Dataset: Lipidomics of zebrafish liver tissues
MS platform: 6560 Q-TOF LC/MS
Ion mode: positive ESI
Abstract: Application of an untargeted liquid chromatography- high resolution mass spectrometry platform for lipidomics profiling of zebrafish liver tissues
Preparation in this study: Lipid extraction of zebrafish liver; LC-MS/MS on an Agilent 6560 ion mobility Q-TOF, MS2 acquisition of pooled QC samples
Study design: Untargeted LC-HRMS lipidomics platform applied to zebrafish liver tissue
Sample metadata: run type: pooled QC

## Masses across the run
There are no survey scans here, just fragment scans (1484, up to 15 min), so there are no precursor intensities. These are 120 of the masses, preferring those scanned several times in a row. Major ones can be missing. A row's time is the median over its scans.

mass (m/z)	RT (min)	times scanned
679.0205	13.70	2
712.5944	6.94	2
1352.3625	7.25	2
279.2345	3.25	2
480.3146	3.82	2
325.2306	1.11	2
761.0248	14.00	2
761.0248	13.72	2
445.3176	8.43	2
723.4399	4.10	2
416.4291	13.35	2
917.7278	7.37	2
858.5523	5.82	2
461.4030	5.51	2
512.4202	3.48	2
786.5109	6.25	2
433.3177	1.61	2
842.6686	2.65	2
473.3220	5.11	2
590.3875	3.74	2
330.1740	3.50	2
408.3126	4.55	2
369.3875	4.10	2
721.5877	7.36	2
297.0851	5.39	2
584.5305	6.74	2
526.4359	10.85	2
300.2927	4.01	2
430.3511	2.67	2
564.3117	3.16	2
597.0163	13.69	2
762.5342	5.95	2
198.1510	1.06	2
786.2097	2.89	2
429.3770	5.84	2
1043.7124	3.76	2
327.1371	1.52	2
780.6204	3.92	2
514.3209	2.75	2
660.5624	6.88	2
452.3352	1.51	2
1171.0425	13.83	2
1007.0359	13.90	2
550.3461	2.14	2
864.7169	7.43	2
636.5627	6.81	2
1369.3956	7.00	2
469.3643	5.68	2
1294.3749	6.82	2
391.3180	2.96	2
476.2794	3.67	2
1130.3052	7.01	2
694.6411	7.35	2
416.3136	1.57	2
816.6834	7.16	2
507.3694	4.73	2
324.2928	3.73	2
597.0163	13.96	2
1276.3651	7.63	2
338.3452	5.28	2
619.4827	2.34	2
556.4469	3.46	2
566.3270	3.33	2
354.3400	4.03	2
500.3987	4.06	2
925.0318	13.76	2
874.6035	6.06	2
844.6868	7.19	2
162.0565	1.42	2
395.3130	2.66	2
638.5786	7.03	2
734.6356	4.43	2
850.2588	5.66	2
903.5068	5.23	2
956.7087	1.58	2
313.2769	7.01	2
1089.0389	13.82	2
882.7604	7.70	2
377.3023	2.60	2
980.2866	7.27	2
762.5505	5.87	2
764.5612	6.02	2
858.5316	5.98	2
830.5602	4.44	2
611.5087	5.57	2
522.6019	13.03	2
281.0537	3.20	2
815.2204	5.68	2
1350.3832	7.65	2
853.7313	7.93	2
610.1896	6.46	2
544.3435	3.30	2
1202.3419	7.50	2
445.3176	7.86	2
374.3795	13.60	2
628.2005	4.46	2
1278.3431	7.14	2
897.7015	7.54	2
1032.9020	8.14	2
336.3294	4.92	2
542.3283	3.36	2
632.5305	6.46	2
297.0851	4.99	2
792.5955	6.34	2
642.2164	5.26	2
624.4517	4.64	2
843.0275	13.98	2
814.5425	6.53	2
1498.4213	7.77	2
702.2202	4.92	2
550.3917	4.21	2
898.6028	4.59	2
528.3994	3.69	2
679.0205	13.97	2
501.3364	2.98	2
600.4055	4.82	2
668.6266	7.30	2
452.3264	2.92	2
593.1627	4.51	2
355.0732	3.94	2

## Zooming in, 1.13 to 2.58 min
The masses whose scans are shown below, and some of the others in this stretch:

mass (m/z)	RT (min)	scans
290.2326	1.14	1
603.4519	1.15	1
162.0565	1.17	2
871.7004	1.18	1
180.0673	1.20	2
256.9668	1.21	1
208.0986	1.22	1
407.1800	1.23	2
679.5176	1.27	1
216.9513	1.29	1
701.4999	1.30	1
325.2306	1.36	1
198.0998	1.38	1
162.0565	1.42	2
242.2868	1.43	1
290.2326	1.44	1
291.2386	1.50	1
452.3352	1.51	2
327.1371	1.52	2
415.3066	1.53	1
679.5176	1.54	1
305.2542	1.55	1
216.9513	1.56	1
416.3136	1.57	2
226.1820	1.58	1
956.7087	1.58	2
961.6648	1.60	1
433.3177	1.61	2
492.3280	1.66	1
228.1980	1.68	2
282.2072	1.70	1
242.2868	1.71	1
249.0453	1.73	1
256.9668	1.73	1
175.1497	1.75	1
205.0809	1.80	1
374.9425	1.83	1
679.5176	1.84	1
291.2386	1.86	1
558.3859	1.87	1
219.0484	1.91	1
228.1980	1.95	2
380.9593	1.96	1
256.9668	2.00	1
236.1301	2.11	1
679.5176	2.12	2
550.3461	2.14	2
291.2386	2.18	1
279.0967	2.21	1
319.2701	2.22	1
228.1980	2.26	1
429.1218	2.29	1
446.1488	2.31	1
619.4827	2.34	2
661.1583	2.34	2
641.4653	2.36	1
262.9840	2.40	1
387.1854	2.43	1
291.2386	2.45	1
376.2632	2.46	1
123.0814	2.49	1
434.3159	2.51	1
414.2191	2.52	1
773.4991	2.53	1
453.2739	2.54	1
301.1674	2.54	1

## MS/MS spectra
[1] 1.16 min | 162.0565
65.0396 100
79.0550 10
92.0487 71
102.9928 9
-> Tentative composition C9H8NO2+. A better scan would help confirm this.

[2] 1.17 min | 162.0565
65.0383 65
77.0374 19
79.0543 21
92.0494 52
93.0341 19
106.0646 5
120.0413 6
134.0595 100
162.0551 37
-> Ion formula C9H8NO2+; adduct and structure open. Possibly formed in the source. Estimated probability 1.00.
Fragment ions:
  65.0383 C5H5+
  77.0374 C6H5+
  79.0543 C6H7+
  92.0494 C6H6N+
  93.0341 C6H5O+
  106.0646 C7H8N+
  134.0595 C8H8NO+
  162.0551 C9H8NO2+ (precursor)

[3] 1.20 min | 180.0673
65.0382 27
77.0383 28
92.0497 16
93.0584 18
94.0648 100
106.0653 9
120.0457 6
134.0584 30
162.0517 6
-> Ion C9H10NO3+, likely [M+H]+ of C9H9NO3; structure open. Estimated probability 0.95.
Fragment ions:
  65.0382 C5H5+
  77.0383 C6H5+
  92.0497 C6H6N+
  94.0648 C6H8N+
  106.0653 C7H8N+

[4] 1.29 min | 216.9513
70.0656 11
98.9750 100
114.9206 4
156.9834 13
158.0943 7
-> Likely inorganic or metal-containing ion. Estimated probability 0.65.

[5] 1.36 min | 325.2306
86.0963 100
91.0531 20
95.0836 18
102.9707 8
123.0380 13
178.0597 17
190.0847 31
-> Ion formula C21H29N2O+; adduct and structure open. Estimated probability 1.00.
Fragment ions:
  86.0963 C5H12N+
  91.0531 C7H7+

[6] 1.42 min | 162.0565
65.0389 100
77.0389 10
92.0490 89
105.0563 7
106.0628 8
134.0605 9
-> Ion formula C9H8NO2+; adduct and structure open. Estimated probability 1.00.
Structure candidates for C9H9NO3 [M+H-H2O]+, most likely first:
  3-acetamidobenzoic acid, CC(=O)Nc1cccc(C(=O)O)c1 24%
  4-Acetamidobenzoic acid, CC(=O)Nc1ccc(C(=O)O)cc1 6%
  other 70%
Fragment ions:
  65.0389 C5H5+
  77.0389 C6H5+
  92.0490 C6H6N+
  134.0605 C8H8NO+

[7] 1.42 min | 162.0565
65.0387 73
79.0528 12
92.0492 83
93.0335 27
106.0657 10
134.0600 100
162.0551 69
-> Ion formula C9H8NO2+; adduct and structure open. Estimated probability 1.00.
Fragment ions:
  65.0387 C5H5+
  92.0492 C6H6N+
  93.0335 C6H5O+
  106.0657 C7H8N+
  134.0600 C8H8NO+
  162.0551 C9H8NO2+ (precursor)

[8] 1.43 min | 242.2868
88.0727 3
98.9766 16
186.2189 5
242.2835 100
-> Tentative composition C16H36N+.

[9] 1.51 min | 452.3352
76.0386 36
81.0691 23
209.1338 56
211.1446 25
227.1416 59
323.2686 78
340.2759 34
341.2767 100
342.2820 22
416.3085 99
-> Precursor loses 2 H2O to 416.3085.

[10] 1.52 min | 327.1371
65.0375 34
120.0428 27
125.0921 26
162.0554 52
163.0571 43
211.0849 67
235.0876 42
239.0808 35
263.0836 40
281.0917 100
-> Ion C18H19N2O4+, likely [M+H]+ of C18H18N2O4; structure open.

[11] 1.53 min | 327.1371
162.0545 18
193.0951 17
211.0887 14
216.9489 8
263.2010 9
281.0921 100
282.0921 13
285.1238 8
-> Tentative composition C18H19N2O4+. A better scan would help confirm this. Estimated probability 0.88.
Structure candidates for C18H18N2O4 [M+H]+, most likely first:
  Ethyl 3-(4-acetamidobenzamido)benzoate, CCOC(=O)c1cccc(NC(=O)c2ccc(NC(C)=O)cc2)c1 17%
  CCOC(=O)c1cc2c(=O)c3cc(C(C)C)ccc3oc2nc1N 8%
  ethyl 4-[(3-acetamidobenzoyl)amino]benzoate, CCOC(=O)c1ccc(NC(=O)c2cccc(NC(C)=O)c2)cc1 3%
  other 72%
Fragment ions:
  162.0545 C9H8NO2+
  281.0921 C16H13N2O3+

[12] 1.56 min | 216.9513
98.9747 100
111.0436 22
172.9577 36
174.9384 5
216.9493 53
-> Likely inorganic or metal-containing ion. Estimated probability 0.65.

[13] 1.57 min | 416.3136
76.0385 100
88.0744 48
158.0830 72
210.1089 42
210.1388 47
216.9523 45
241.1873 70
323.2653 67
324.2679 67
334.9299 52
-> Unknown.

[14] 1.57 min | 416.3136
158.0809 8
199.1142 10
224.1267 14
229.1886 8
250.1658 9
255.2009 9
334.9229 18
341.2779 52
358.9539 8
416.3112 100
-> Precursor loses C2H5NO2 to 341.2779. By mass alone: 158.0809 C7H12NO3+.

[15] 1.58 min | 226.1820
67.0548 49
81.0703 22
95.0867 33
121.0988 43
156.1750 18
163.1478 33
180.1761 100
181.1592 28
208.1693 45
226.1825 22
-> Tentative composition C13H24NO2+. This spectrum alone may not be enough to confirm it.

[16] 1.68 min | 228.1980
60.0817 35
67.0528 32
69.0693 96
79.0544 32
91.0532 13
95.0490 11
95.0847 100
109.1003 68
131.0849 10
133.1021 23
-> Ion formula C13H26NO2+; adduct and structure open. Estimated probability 1.00.
Fragment ions:
  69.0693 C5H9+
  79.0544 C6H7+
  91.0532 C7H7+
  95.0490 C6H7O+
  95.0847 C7H11+
  109.1003 C8H13+

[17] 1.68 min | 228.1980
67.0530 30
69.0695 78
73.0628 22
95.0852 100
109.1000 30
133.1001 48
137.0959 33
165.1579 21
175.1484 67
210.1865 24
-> Ion formula C13H26NO2+; adduct and structure open. Estimated probability 1.00.
Fragment ions:
  69.0695 C5H9+
  95.0852 C7H11+
  109.1000 C8H13+
  133.1001 C10H13+
  175.1484 C13H19+

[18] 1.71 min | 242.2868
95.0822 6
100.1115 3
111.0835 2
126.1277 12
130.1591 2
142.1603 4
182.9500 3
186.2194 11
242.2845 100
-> Ion formula C16H36N+; adduct and structure open.

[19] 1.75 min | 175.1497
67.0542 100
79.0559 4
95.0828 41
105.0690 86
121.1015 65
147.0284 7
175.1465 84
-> Ion formula C13H19+; adduct and structure open. Estimated probability 0.95.
Fragment ions:
  67.0542 C5H7+
  105.0690 C8H9+
  121.1015 C9H13+
  175.1465 C13H19+ (precursor)

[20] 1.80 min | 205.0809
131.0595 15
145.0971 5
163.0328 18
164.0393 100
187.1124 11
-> Ion C11H13N2S+, likely [M+H]+ of C11H12N2S; structure open. Estimated probability 0.96.
Structure candidates for C11H12N2S [M+H]+, most likely first:
  6-methyl-2-prop-2-enylsulfanyl-1H-benzimidazole, C=CCSc1nc2ccc(C)cc2[nH]1 21%
  other 79%
Fragment ions:
  131.0595 C8H7N2+
  163.0328 C8H7N2S+
  164.0393 C8H8N2S+•

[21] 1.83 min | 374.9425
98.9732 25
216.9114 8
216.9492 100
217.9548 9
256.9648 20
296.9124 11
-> Likely inorganic or metal-containing ion. Estimated probability 0.80.

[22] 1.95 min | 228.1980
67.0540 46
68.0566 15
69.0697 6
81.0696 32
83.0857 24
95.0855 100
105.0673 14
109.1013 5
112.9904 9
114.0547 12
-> Ion formula C13H26NO2+; adduct and structure open. Estimated probability 1.00.
Fragment ions:
  67.0540 C5H7+
  69.0697 C5H9+
  81.0696 C6H9+
  83.0857 C6H11+
  95.0855 C7H11+
  109.1013 C8H13+

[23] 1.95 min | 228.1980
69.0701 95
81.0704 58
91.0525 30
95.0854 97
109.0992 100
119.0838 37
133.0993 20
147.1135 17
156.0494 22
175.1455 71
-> Ion formula C13H26NO2+; adduct and structure open. A better scan would help confirm this. Much of the strong signal is not assigned to this ion.

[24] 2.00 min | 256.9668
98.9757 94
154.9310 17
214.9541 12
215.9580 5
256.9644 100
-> Likely inorganic or metal-containing ion. Estimated probability 0.80.

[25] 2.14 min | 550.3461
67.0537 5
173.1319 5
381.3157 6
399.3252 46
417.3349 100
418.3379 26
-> Ion formula C27H52NO8S+; adduct and structure open. Much of the strong signal is not assigned to this ion.

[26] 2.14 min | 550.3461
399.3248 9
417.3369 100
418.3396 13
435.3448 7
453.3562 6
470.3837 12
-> Ion formula C27H52NO8S+; adduct and structure open.

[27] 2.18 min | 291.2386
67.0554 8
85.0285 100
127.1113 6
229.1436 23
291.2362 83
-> By mass alone: 127.1113 C8H15O+, 85.0285 C4H5O2+.

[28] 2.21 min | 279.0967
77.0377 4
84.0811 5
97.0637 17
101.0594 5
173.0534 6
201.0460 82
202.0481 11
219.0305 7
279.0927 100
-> Precursor loses C6H6 to 201.0460. By mass alone: 101.0594 C5H9O2+.

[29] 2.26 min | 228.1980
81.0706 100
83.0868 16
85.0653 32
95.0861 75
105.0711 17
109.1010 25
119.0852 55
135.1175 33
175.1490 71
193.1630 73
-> Ion formula C13H26NO2+; adduct and structure open. Estimated probability 0.99.
Fragment ions:
  81.0706 C6H9+
  85.0653 C5H9O+
  95.0861 C7H11+
  109.1010 C8H13+
  119.0852 C9H11+
  135.1175 C10H15+

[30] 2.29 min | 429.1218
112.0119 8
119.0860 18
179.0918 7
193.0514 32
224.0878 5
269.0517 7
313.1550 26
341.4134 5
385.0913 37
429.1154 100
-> Ion formula C22H21O9+; adduct and structure open. Another ion of the same compound would help confirm this.

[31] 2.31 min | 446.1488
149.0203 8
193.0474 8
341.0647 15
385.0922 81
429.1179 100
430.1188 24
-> Ion C22H24NO9+, likely [M+NH4]+ of C22H20O9; structure open. Estimated probability 0.92.
Structure candidates for C22H20O9 [M+NH4]+, most likely first:
  O=C1OCCOCCOC(=O)c2ccc(cc2)C(=O)OCCOC(=O)c2ccc1cc2 44%
  O=C1OCCOCCOC(=O)c2cccc(c2)C(=O)OCCOC(=O)c2cccc1c2 25%
  other 31%
Fragment ions:
  341.0647 C18H13O7+
  429.1179 C22H21O9+

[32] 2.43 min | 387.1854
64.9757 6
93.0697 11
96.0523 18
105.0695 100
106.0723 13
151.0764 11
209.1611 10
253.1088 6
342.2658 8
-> Candidate ion formulas, none certain: C23H23N4O2+, score 0.09. By mass alone: 105.0695 C8H9+, 93.0697 C7H9+.

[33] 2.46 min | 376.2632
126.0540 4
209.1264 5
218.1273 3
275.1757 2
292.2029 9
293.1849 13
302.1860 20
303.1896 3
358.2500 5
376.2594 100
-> Likely CC(C)(C)C(=O)Nc1cc(NC(=O)C(C)(C)C)cc(NC(=O)C(C)(C)C)c1 (C21H33N3O3, [M+H]+). Estimated probability 0.74.
Structure candidates for C21H33N3O3 [M+H]+, most likely first:
  CC(C)(C)C(=O)Nc1cc(NC(=O)C(C)(C)C)cc(NC(=O)C(C)(C)C)c1 74%
  other 26%
Fragment ions:
  126.0540 C6H8NO2+
  218.1273 C12H16N3O+
  275.1757 C16H23N2O2+ from *c1cc(NC(=O)C(C)(C)C)cc(NC(=O)C(C)(C)C)c1
  292.2029 C18H28O3+•
  293.1849 C16H25N2O3+
  302.1860 C17H24N3O2+
  376.2594 C21H34N3O3+ (precursor)

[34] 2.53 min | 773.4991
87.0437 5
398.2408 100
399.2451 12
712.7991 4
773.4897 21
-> Appears at about the same time as scan 33, and together they fit one molecule, C21H33N3O3, as [M+H]+ there and [2M+Na]+ here. So this ion is probably C42H66N6NaO6+.
Fragment ions:
  87.0437 C4H7O2+
  398.2408 C21H33N3NaO3+
  773.4897 C42H66N6NaO6+ (precursor)

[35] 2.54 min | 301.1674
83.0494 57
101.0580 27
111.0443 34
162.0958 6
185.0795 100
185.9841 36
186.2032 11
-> By mass alone: 111.0443 C6H7O2+, 83.0494 C5H7O+.

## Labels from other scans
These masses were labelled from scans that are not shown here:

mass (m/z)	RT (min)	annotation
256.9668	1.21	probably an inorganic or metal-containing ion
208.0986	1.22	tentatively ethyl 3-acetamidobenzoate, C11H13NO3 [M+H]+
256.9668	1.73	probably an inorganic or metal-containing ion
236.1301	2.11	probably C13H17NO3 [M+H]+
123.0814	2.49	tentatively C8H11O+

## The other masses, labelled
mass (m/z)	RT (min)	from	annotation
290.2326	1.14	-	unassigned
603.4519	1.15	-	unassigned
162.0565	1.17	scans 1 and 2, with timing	probably [M+H-H2O]+ of the molecule that gives 180.0673 (C9H9NO3)
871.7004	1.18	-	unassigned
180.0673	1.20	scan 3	probably C9H9NO3 [M+H]+
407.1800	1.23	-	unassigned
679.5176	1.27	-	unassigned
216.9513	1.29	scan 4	probably an inorganic or metal-containing ion
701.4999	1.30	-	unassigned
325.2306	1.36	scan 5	C21H29N2O+
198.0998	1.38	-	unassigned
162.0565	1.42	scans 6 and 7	C9H8NO2+
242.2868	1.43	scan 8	tentatively C16H36N+
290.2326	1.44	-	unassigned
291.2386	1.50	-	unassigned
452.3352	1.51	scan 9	unassigned
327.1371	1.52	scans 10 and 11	probably C18H18N2O4 [M+H]+
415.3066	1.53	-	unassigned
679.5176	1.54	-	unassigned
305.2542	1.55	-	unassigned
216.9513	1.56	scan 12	probably an inorganic or metal-containing ion
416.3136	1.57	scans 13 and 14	unassigned
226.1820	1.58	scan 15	tentatively C13H24NO2+
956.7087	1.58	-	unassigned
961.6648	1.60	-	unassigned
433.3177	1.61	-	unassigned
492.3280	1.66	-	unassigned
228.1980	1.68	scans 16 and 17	C13H26NO2+
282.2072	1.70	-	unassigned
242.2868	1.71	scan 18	probably C16H36N+
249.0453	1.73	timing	probably [M+2Na-H]+ of the molecule that gives 205.0809 (C11H12N2S)
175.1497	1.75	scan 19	C13H19+
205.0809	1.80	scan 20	probably C11H12N2S [M+H]+
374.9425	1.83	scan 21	probably an inorganic or metal-containing ion
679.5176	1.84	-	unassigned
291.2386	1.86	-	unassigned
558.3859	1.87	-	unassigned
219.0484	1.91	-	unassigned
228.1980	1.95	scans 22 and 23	C13H26NO2+
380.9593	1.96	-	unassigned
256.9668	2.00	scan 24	probably an inorganic or metal-containing ion
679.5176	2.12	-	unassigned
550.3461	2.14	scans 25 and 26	probably C27H52NO8S+ (the spectrum may be mixed)
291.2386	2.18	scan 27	unassigned
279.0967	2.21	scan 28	unassigned
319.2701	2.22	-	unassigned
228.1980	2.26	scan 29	C13H26NO2+
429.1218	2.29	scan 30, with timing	probably [M+H]+ of the molecule that gives 446.1488 (C22H20O9)
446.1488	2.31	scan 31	probably C22H20O9 [M+NH4]+
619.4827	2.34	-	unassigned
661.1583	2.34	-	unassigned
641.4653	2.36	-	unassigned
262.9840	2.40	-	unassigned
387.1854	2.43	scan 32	unassigned
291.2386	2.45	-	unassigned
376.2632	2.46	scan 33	likely CC(C)(C)C(=O)Nc1cc(NC(=O)C(C)(C)C)cc(NC(=O)C(C)(C)C)c1, C21H33N3O3 [M+H]+, usually a lab contaminant
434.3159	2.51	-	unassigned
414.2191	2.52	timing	probably [M+K]+ of the molecule that gives 376.2632 (C21H33N3O3), usually a lab contaminant
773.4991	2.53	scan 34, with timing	probably [2M+Na]+ of the molecule that gives 376.2632 (C21H33N3O3), usually a lab contaminant
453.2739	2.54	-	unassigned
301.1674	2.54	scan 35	unassigned

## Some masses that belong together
- At 1.20 min, 2 masses probably come from one molecule, C9H9NO3: 180.0673 [M+H]+ and 162.0565 [M+H-H2O]+.
- At 1.80 min, 2 masses probably come from one molecule, C11H12N2S: 205.0809 [M+H]+ and 249.0453 [M+2Na-H]+.
- At 2.31 min, 2 masses probably come from one molecule, C22H20O9: 446.1488 [M+NH4]+ and 429.1218 [M+H]+.
- At 2.46 min, 3 masses probably come from one molecule, likely CC(C)(C)C(=O)Nc1cc(NC(=O)C(C)(C)C)cc(NC(=O)C(C)(C)C)c1 (C21H33N3O3), usually a lab contaminant: 376.2632 [M+H]+, 414.2191 [M+K]+ and 773.4991 [2M+Na]+.